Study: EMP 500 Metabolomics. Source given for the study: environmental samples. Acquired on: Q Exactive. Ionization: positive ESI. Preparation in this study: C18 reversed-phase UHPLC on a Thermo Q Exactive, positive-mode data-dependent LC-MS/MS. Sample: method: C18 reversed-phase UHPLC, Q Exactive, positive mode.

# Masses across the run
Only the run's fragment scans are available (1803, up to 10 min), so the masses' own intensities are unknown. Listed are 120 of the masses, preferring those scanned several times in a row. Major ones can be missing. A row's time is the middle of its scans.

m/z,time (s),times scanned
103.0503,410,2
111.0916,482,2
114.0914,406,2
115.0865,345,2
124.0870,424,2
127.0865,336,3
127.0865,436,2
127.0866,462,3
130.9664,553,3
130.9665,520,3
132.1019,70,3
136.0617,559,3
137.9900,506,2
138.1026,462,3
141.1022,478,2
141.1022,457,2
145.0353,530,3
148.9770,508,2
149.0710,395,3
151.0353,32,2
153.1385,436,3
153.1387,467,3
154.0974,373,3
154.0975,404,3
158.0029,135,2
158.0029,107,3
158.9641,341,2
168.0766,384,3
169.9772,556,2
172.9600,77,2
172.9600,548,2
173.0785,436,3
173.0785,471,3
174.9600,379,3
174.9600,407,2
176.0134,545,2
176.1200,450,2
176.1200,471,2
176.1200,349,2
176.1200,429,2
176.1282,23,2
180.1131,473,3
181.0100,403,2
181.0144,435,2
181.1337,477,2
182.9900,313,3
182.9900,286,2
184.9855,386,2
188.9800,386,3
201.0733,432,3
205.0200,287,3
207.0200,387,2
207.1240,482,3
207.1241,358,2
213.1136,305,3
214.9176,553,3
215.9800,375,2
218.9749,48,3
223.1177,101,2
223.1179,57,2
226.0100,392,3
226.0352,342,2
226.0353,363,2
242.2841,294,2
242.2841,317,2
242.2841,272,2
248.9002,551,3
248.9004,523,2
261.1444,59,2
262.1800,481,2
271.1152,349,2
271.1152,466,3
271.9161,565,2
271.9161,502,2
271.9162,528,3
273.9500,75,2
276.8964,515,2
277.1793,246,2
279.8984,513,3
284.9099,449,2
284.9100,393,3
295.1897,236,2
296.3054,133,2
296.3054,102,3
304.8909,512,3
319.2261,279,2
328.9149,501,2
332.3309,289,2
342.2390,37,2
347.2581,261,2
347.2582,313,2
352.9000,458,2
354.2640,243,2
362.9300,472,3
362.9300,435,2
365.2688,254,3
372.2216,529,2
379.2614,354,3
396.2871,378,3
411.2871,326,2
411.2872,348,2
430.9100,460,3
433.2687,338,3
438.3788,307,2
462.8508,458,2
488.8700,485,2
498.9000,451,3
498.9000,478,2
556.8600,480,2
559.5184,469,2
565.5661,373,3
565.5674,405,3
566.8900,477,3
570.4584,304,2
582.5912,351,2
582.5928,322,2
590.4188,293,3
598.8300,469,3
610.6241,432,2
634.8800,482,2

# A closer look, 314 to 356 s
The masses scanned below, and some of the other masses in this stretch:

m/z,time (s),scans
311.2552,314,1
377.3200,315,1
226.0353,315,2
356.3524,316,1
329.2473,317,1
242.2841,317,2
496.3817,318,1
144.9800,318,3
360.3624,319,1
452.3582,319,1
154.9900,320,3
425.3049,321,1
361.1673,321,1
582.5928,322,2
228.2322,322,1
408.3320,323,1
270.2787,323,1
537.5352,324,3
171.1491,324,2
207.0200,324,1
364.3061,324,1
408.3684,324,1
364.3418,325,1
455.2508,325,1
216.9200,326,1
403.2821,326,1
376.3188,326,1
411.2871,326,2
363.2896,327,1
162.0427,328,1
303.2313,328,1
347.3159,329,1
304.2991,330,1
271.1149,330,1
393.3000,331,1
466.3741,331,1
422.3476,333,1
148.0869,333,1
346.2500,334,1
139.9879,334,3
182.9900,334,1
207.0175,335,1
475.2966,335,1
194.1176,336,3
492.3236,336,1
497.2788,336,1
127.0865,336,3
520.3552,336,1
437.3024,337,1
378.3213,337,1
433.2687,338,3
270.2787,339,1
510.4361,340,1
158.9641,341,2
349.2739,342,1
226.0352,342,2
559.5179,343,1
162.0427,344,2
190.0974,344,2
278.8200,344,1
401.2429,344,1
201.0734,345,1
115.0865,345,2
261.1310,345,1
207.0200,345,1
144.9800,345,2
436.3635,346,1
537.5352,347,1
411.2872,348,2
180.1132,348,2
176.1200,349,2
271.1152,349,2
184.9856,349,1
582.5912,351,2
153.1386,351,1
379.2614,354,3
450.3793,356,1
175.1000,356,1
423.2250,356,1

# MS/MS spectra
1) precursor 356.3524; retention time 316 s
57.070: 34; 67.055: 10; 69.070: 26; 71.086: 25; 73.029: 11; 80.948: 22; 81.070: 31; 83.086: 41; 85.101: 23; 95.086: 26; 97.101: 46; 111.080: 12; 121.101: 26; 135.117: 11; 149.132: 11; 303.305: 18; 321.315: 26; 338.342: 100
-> Composition C22H46NO2+; not identified further. Confidence 1.00. Likely class: Fatty Acyls.
Peaks: m/z 57.070 C4H9+; m/z 67.055 C5H7+; m/z 69.070 C5H9+; m/z 71.086 C5H11+; m/z 73.029 C3H5O2+; m/z 81.070 C6H9+; m/z 83.086 C6H11+; m/z 85.101 C6H13+; m/z 95.086 C7H11+; m/z 97.101 C7H13+; m/z 111.080 C7H11O+; m/z 121.101 C9H13+; m/z 135.117 C10H15+; m/z 149.132 C11H17+; m/z 303.305 C22H39+ (loss of 2 H2O + NH3); m/z 321.315 C22H41O+ (loss of H2O + NH3); m/z 338.342 C22H44NO+ (loss of H2O)

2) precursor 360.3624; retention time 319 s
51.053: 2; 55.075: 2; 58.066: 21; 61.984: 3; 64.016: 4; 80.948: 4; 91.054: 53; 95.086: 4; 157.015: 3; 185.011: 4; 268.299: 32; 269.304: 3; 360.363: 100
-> [M]+ of C25H46N: Cetalkonium, CCCCCCCCCCCCCCCC[N+](C)(C)Cc1ccccc1, or an isomer much like it. Confidence 0.95. Likely class: Benzene and substituted derivatives.
Peaks: m/z 58.066 C3H8N+; m/z 91.054 C7H7+; m/z 95.086 C7H11+; m/z 268.299 C18H38N+ (loss of C7H8); m/z 360.363 precursor

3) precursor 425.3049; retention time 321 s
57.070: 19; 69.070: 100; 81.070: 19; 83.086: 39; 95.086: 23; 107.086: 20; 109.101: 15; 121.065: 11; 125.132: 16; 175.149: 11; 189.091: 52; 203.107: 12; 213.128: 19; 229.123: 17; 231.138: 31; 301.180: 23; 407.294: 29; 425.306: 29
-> Composition C28H41O3+; not identified further. Confidence 1.00.
Peaks: m/z 57.070 C4H9+; m/z 69.070 C5H9+; m/z 81.070 C6H9+; m/z 83.086 C6H11+; m/z 95.086 C7H11+; m/z 107.086 C8H11+; m/z 109.101 C8H13+; m/z 121.065 C8H9O+; m/z 125.132 C9H17+; m/z 175.149 C13H19+; m/z 189.091 C12H13O2+; m/z 203.107 C13H15O2+; m/z 213.128 C15H17O+; m/z 229.123 C15H17O2+; m/z 231.138 C15H19O2+; m/z 301.180 C19H25O3+; m/z 407.294 C28H39O2+ (loss of H2O); m/z 425.306 precursor

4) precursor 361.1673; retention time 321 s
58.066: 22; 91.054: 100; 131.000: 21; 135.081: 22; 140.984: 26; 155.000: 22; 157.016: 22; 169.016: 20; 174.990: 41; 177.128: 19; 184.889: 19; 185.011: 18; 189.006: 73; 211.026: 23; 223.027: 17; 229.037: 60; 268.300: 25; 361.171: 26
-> Small ions: 135.081 C9H11O+, 91.054 C7H7+, 58.066 C3H8N+. Often a marker: 91.054 (benzyl or tropylium); isomers are possible. No confident formula. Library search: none.

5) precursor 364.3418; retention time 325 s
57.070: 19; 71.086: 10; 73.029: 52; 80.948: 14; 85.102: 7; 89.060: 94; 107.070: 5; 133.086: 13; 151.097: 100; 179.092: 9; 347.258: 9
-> Likely 2-[2-(2-tetradecoxyethoxy)ethoxy]ethanol, CCCCCCCCCCCCCCOCCOCCOCCO or a close isomer (C20H42O4, [M+NH4]+). Confidence 0.70. Likely class: Organooxygen compounds.
Peaks: m/z 57.070 C4H9+; m/z 71.086 C5H11+; m/z 73.029 C3H5O2+; m/z 85.102 C6H13+; m/z 107.070 C4H11O3+; m/z 151.097 C6H15O4+

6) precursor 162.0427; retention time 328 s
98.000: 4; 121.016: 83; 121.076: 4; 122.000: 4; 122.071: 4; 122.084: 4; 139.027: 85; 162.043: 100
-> Probably not a sample metabolite as such: calcium adduct ion, CaC2H10N4O2+. Confidence 0.67.

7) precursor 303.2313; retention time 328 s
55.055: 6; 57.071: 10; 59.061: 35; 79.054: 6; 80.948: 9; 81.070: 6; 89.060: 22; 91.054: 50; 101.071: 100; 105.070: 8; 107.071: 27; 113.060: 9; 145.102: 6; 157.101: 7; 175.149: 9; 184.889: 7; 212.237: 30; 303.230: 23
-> Tentative composition C20H31O2+. Much of the strong signal is not assigned to this ion.

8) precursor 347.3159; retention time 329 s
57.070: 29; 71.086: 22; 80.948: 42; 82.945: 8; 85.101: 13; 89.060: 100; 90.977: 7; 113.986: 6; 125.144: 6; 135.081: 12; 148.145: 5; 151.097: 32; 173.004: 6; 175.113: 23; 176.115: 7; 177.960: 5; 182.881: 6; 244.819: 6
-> Elutes with scan 5, and together they fit one molecule, C20H42O4, as [M+NH4]+ there and [M+H]+ here. That would make the ion C20H43O4+.
Ranked candidates for C20H42O4 [M+H]+: 2-[2-(2-tetradecoxyethoxy)ethoxy]ethanol, CCCCCCCCCCCCCCOCCOCCOCCO (0.44); other (0.56)
Peaks: m/z 57.070 C4H9+; m/z 71.086 C5H11+; m/z 85.101 C6H13+; m/z 151.097 C6H15O4+

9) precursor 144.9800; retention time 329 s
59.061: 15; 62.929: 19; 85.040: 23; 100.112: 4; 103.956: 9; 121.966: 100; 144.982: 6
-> Reads as inorganic or metal-containing ion. This scan alone may not settle the call. Confidence 0.76.

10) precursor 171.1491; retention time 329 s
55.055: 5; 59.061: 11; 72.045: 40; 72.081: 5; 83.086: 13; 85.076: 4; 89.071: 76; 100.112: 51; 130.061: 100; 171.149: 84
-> Ion C9H19N2O+, likely [M+H]+ of C9H18N2O; structure open. Confidence 0.92.
Peaks: m/z 55.055 C4H7+; m/z 59.061 C2H7N2+; m/z 72.045 C3H6NO+ (loss of C6H13N); m/z 72.081 C4H10N+ (loss of C5H9NO); m/z 83.086 C6H11+ (loss of C3H8N2O); m/z 85.076 C4H9N2+ (loss of C5H10O); m/z 89.071 C3H9N2O+ (loss of C6H10); m/z 100.112 C6H14N+ (loss of C3H5NO); m/z 171.149 precursor

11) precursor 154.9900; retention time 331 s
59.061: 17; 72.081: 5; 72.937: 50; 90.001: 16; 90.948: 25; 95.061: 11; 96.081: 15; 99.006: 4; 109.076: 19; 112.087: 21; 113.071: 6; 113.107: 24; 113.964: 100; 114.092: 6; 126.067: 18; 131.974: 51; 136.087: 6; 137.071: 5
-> Probably not a sample metabolite as such: iron adduct ion, FeC4H7N2O+. Confidence 0.90.

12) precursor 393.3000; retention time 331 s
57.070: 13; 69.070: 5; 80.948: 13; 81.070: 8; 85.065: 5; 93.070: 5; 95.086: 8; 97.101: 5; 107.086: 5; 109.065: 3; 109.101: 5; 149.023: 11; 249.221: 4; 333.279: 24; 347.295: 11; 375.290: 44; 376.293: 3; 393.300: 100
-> Composition C24H41O4+; not identified further. Confidence 1.00.
Peaks: m/z 57.070 C4H9+; m/z 69.070 C5H9+; m/z 81.070 C6H9+; m/z 85.065 C5H9O+; m/z 93.070 C7H9+; m/z 95.086 C7H11+; m/z 97.101 C7H13+; m/z 107.086 C8H11+; m/z 109.065 C7H9O+; m/z 109.101 C8H13+; m/z 149.023 C8H5O3+; m/z 249.221 C17H29O+; m/z 333.279 C22H37O2+ (loss of C2H4O2); m/z 347.295 C23H39O2+ (loss of CH2O2); m/z 375.290 C24H39O3+ (loss of H2O); m/z 393.300 precursor

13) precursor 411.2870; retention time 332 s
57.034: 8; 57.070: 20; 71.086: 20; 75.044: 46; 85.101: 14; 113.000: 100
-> [M+H]+ of C20H43O6P; a weak lead is mlpa(O-16:0), CCCCCCCCCCCCCCCCOCC(O)COP(=O)(O)OC or something close to it. Confidence 0.64. Likely class: Glycerophospholipids.
Peaks: m/z 57.034 C3H5O+; m/z 57.070 C4H9+; m/z 71.086 C5H11+; m/z 75.044 C3H7O2+; m/z 85.101 C6H13+; m/z 113.000 CH6O4P+

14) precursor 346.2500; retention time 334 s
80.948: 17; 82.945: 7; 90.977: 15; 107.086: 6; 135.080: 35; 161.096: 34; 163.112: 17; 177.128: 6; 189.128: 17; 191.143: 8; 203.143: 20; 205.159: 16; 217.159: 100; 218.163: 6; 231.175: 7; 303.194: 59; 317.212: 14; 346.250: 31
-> Small ions: 163.112 C11H15O+, 107.086 C8H11+. No confident formula. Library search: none.

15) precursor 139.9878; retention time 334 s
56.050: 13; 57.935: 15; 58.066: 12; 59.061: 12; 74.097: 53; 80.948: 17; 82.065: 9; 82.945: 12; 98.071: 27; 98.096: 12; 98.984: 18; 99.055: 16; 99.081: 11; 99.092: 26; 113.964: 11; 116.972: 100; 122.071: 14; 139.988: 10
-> Probably not a sample metabolite as such: nickel adduct ion, NiC4H6N2+. Confidence 0.60.

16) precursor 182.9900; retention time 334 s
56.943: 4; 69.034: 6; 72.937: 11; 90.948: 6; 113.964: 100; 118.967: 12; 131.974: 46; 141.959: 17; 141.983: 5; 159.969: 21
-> Reads as inorganic or metal-containing ion. This scan alone may not settle the call. Confidence 0.77.

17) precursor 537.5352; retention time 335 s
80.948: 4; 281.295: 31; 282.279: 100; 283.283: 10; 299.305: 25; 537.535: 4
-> [M+H]+ of C34H68N2O2; a weak lead is N-[2-(hexadecanoylamino)ethyl]hexadecanamide, CCCCCCCCCCCCCCCC(=O)NCCNC(=O)CCCCCCCCCCCCCCC or something close to it. Confidence 0.68. Likely class: Fatty Acyls.
Peaks: m/z 281.295 C18H37N2+; m/z 282.279 C18H36NO+; m/z 299.305 C18H39N2O+; m/z 537.535 precursor

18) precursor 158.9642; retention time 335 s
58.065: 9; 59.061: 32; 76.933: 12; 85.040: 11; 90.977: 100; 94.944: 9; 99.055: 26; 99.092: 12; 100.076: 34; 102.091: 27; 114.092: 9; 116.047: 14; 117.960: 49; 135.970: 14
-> No confident formula. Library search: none.

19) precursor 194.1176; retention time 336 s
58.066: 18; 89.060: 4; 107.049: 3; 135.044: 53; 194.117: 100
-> Ion C11H16NO2+, likely [M]+ of C11H16NO2; structure open. Confidence 0.87.
Ranked candidates for C11H16NO2 [M]+: (4-carboxyphenyl)methyl-trimethylazanium, C[N+](C)(C)Cc1ccc(C(=O)O)cc1 (0.57); (3-carboxyphenyl)methyl-trimethylazanium, C[N+](C)(C)Cc1cccc(C(=O)O)c1 (0.06); other (0.37)
Peaks: m/z 58.066 C3H8N+; m/z 107.049 C7H7O+ (loss of C4H9NO); m/z 135.044 C8H7O2+ (loss of C3H9N); m/z 194.117 precursor

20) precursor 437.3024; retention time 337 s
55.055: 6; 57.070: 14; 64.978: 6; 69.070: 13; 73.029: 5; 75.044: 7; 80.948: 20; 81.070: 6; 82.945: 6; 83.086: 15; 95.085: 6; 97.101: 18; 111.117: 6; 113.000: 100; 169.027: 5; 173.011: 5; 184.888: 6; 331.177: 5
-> Ion C22H46O6P+, likely [M+H]+ of C22H45O6P; structure open. Confidence 0.79.
Ranked candidates for C22H45O6P [M+H]+: CCCCCCCCC=CCCCCCCCCOCC(O)COP(=O)(O)OC (in silico) (0.18); other (0.82)
Peaks: m/z 55.055 C4H7+; m/z 57.070 C4H9+; m/z 69.070 C5H9+; m/z 73.029 C3H5O2+; m/z 75.044 C3H7O2+; m/z 81.070 C6H9+; m/z 83.086 C6H11+; m/z 95.085 C7H11+; m/z 97.101 C7H13+; m/z 111.117 C8H15+; m/z 113.000 CH6O4P+; m/z 169.027 C4H10O5P+

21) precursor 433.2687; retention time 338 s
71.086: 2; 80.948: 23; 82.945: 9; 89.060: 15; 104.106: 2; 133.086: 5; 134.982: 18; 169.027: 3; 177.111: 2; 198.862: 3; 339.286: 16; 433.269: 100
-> Ion C20H43NaO6P+, likely [M+Na]+ of C20H43O6P; structure open. Confidence 0.96.
Ranked candidates for C20H43O6P [M+Na]+: mlpa(O-16:0), CCCCCCCCCCCCCCCCOCC(O)COP(=O)(O)OC (0.48); 2,3-dioctoxypropyl methyl hydrogen phosphate, CCCCCCCCOCC(COP(=O)(O)OC)OCCCCCCCC (0.05); other (0.47)
Peaks: m/z 71.086 C5H11+; m/z 89.060 C4H9O2+; m/z 133.086 C6H13O3+; m/z 134.982 CH5NaO4P+; m/z 339.286 C19H40NaO3+ (loss of CH3O3P); m/z 433.269 precursor

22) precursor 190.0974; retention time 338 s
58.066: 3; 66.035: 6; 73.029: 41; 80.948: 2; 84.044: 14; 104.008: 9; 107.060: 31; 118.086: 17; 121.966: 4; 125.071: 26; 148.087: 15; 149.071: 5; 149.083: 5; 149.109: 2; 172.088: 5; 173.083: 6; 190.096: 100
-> Neutral losses: H2O to 172.088, C2H2O to 148.087. Small ions: 107.060 C6H7N2+, 84.044 C4H6NO+, 66.035 C4H4N+, 58.066 C3H8N+. Often a marker: 84.044 (glutamate or glutamine fragment); isomers are possible. No confident formula. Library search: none.

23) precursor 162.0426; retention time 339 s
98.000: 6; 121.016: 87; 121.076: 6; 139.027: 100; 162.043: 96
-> Probably not a sample metabolite as such: calcium adduct ion, CaC2H10N4O2+. Confidence 0.67.

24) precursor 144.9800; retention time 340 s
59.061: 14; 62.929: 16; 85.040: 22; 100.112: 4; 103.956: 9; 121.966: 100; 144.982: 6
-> Reads as inorganic or metal-containing ion. This scan alone may not settle the call. Confidence 0.77.

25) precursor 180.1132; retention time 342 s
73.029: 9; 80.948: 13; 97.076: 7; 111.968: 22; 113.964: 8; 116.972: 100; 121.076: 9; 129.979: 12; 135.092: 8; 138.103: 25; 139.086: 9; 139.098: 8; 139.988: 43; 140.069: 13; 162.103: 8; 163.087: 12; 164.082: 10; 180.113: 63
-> Tentative composition C9H14N3O+. This scan alone may not settle the call. Much of the strong signal is not assigned to this ion.

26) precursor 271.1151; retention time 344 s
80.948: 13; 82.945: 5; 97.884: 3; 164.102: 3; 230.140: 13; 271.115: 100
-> Reads as inorganic or metal-containing ion. This scan alone may not settle the call. Confidence 0.77.

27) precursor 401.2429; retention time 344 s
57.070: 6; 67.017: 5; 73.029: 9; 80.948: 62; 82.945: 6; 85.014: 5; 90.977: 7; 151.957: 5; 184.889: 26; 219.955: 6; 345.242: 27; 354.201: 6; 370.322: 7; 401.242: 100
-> Small ions: 73.029 C3H5O2+, 57.070 C4H9+. No confident formula. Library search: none.

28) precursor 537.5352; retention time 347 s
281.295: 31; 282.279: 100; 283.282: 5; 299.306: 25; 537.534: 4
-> [M+H]+ of C34H68N2O2; a weak lead is N-[2-(hexadecanoylamino)ethyl]hexadecanamide, CCCCCCCCCCCCCCCC(=O)NCCNC(=O)CCCCCCCCCCCCCCC or something close to it. Confidence 0.68. Likely class: Fatty Acyls.
Peaks: m/z 281.295 C18H37N2+; m/z 282.279 C18H36NO+; m/z 299.306 C18H39N2O+; m/z 537.534 precursor

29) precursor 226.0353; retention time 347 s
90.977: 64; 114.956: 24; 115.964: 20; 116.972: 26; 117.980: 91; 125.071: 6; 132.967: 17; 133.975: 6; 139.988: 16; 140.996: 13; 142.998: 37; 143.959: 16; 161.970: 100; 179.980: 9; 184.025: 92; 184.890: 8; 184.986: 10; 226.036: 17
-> Reads as inorganic or metal-containing ion. This scan alone may not settle the call. Confidence 0.78.

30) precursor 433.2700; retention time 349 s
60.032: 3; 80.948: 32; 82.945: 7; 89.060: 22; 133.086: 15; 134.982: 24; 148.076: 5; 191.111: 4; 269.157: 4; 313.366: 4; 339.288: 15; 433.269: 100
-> Ion C20H43NaO6P+, likely [M+Na]+ of C20H43O6P; structure open. Confidence 0.95.
Ranked candidates for C20H43O6P [M+Na]+: mlpa(O-16:0), CCCCCCCCCCCCCCCCOCC(O)COP(=O)(O)OC (0.48); 2,3-dioctoxypropyl methyl hydrogen phosphate, CCCCCCCCOCC(COP(=O)(O)OC)OCCCCCCCC (0.05); other (0.47)
Peaks: m/z 89.060 C4H9O2+; m/z 133.086 C6H13O3+; m/z 134.982 CH5NaO4P+; m/z 339.288 C19H40NaO3+ (loss of CH3O3P); m/z 433.269 precursor

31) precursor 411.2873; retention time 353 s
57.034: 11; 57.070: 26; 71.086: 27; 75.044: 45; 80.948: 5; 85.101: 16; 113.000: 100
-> [M+H]+ of C20H43O6P; a weak lead is mlpa(O-16:0), CCCCCCCCCCCCCCCCOCC(O)COP(=O)(O)OC or something close to it. Confidence 0.64. Likely class: Glycerophospholipids.
Peaks: m/z 57.034 C3H5O+; m/z 57.070 C4H9+; m/z 71.086 C5H11+; m/z 75.044 C3H7O2+; m/z 85.101 C6H13+; m/z 113.000 CH6O4P+

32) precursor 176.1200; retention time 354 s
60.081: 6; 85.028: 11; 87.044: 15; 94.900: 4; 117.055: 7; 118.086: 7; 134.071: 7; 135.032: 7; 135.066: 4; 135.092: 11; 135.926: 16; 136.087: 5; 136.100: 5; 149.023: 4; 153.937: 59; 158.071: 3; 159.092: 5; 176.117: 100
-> Small ions: 159.092 C10H11N2+, 135.092 C8H11N2+, 60.081 C3H10N+. No confident formula. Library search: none.

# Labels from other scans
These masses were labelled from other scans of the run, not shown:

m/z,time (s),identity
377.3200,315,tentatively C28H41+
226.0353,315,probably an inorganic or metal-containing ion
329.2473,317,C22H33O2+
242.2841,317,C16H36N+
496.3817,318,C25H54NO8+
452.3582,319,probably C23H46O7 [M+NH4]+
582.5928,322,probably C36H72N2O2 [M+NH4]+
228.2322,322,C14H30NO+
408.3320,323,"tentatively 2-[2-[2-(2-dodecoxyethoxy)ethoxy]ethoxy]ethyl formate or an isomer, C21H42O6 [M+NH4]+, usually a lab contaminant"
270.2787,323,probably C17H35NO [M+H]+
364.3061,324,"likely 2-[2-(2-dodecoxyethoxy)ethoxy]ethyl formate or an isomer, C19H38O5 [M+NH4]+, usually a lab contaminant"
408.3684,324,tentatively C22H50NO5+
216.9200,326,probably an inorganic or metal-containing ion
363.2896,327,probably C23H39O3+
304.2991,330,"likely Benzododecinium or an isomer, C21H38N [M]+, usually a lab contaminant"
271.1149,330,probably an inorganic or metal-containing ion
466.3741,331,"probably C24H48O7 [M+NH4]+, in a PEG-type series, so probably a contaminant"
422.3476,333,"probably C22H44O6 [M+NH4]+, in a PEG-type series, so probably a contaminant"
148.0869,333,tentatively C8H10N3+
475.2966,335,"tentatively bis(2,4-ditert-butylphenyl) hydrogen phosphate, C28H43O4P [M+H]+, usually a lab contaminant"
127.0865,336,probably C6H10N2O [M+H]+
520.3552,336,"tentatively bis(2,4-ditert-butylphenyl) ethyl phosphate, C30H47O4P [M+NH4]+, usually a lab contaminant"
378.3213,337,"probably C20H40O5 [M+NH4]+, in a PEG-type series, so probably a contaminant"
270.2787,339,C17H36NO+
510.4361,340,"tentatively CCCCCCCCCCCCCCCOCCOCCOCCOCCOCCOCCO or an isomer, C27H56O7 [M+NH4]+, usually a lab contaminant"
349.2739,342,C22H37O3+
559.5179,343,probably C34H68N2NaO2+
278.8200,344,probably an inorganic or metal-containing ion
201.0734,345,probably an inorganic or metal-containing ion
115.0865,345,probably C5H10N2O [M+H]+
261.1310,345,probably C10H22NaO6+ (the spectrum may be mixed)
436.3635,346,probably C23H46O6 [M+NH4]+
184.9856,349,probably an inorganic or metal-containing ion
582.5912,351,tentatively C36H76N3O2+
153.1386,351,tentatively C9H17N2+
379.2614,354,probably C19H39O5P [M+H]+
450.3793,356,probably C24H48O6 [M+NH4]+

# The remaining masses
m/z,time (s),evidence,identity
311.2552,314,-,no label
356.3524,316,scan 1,C22H46NO2+
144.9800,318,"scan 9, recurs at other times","probably an inorganic or metal-containing ion (perhaps background, or a peak's tail)"
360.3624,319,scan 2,"Cetalkonium or an isomer, C25H46N [M]+, usually a lab contaminant"
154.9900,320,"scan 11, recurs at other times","probably an iron adduct ion (perhaps background, or a peak's tail)"
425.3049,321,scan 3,C28H41O3+
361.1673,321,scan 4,no label
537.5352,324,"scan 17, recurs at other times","tentatively N-[2-(hexadecanoylamino)ethyl]hexadecanamide or an isomer, C34H68N2O2 [M+H]+, usually a lab contaminant (perhaps background, or a peak's tail)"
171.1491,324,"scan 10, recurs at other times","probably C9H18N2O [M+H]+ (perhaps background, or a peak's tail)"
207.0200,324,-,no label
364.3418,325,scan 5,"likely 2-[2-(2-tetradecoxyethoxy)ethoxy]ethanol or an isomer, C20H42O4 [M+NH4]+, usually a lab contaminant"
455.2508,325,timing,probably [M+2Na-H]+ of the molecule that gives 411.2871 (tentatively mlpa(O-16:0) or an isomer)
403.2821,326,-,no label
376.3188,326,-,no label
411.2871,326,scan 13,"tentatively mlpa(O-16:0) or an isomer, C20H43O6P [M+H]+"
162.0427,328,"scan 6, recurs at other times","probably a calcium adduct ion (perhaps background, or a peak's tail)"
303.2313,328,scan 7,tentatively C20H31O2+ (the spectrum may be mixed)
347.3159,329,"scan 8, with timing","probably [M+H]+ of the molecule that gives 364.3418 (likely 2-[2-(2-tetradecoxyethoxy)ethoxy]ethanol or an isomer), usually a lab contaminant"
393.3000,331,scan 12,C24H41O4+
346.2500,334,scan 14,no label
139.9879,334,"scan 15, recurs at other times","probably a nickel adduct ion (perhaps background, or a peak's tail)"
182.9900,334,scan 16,probably an inorganic or metal-containing ion
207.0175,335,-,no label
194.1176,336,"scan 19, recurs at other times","probably C11H16NO2 [M]+ (perhaps background, or a peak's tail)"
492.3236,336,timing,"probably [M+NH4]+ of the molecule that gives 475.2966 (C28H43O4P), usually a lab contaminant"
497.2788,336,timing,"probably [M+Na]+ of the molecule that gives 475.2966 (C28H43O4P), usually a lab contaminant"
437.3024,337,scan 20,probably C22H45O6P [M+H]+
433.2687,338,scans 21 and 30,probably C20H43O6P [M+Na]+
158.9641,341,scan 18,no label
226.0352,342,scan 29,probably an inorganic or metal-containing ion
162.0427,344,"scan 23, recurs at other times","probably a calcium adduct ion (perhaps background, or a peak's tail)"
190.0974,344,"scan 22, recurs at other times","no label (perhaps background, or a peak's tail)"
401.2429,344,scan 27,no label
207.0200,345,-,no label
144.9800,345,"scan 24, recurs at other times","probably an inorganic or metal-containing ion (perhaps background, or a peak's tail)"
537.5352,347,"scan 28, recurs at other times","tentatively N-[2-(hexadecanoylamino)ethyl]hexadecanamide or an isomer, C34H68N2O2 [M+H]+, usually a lab contaminant (perhaps background, or a peak's tail)"
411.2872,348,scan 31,"tentatively mlpa(O-16:0) or an isomer, C20H43O6P [M+H]+"
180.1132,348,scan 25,tentatively C9H14N3O+ (the spectrum may be mixed)
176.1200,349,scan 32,no label
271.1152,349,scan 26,probably an inorganic or metal-containing ion
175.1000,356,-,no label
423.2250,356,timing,probably [M+2Na-H]+ of the molecule that gives 379.2614 (C19H39O5P)

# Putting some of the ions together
- At 325 s, 2 masses probably come from one molecule, likely 2-[2-(2-tetradecoxyethoxy)ethoxy]ethanol or an isomer (C20H42O4), usually a lab contaminant: 364.3418 [M+NH4]+ and 347.3159 [M+H]+.
- At 326 s, 2 masses probably come from one molecule, tentatively mlpa(O-16:0) or an isomer (C20H43O6P): 411.2871 [M+H]+ and 455.2508 [M+2Na-H]+.
- At 335 s, 3 masses probably come from one molecule, tentatively bis(2,4-ditert-butylphenyl) hydrogen phosphate (C28H43O4P), usually a lab contaminant: 475.2966 [M+H]+, 497.2788 [M+Na]+ and 492.3236 [M+NH4]+.
- At 354 s, 2 masses probably come from one molecule, C19H39O5P: 379.2614 [M+H]+ and 423.2250 [M+2Na-H]+.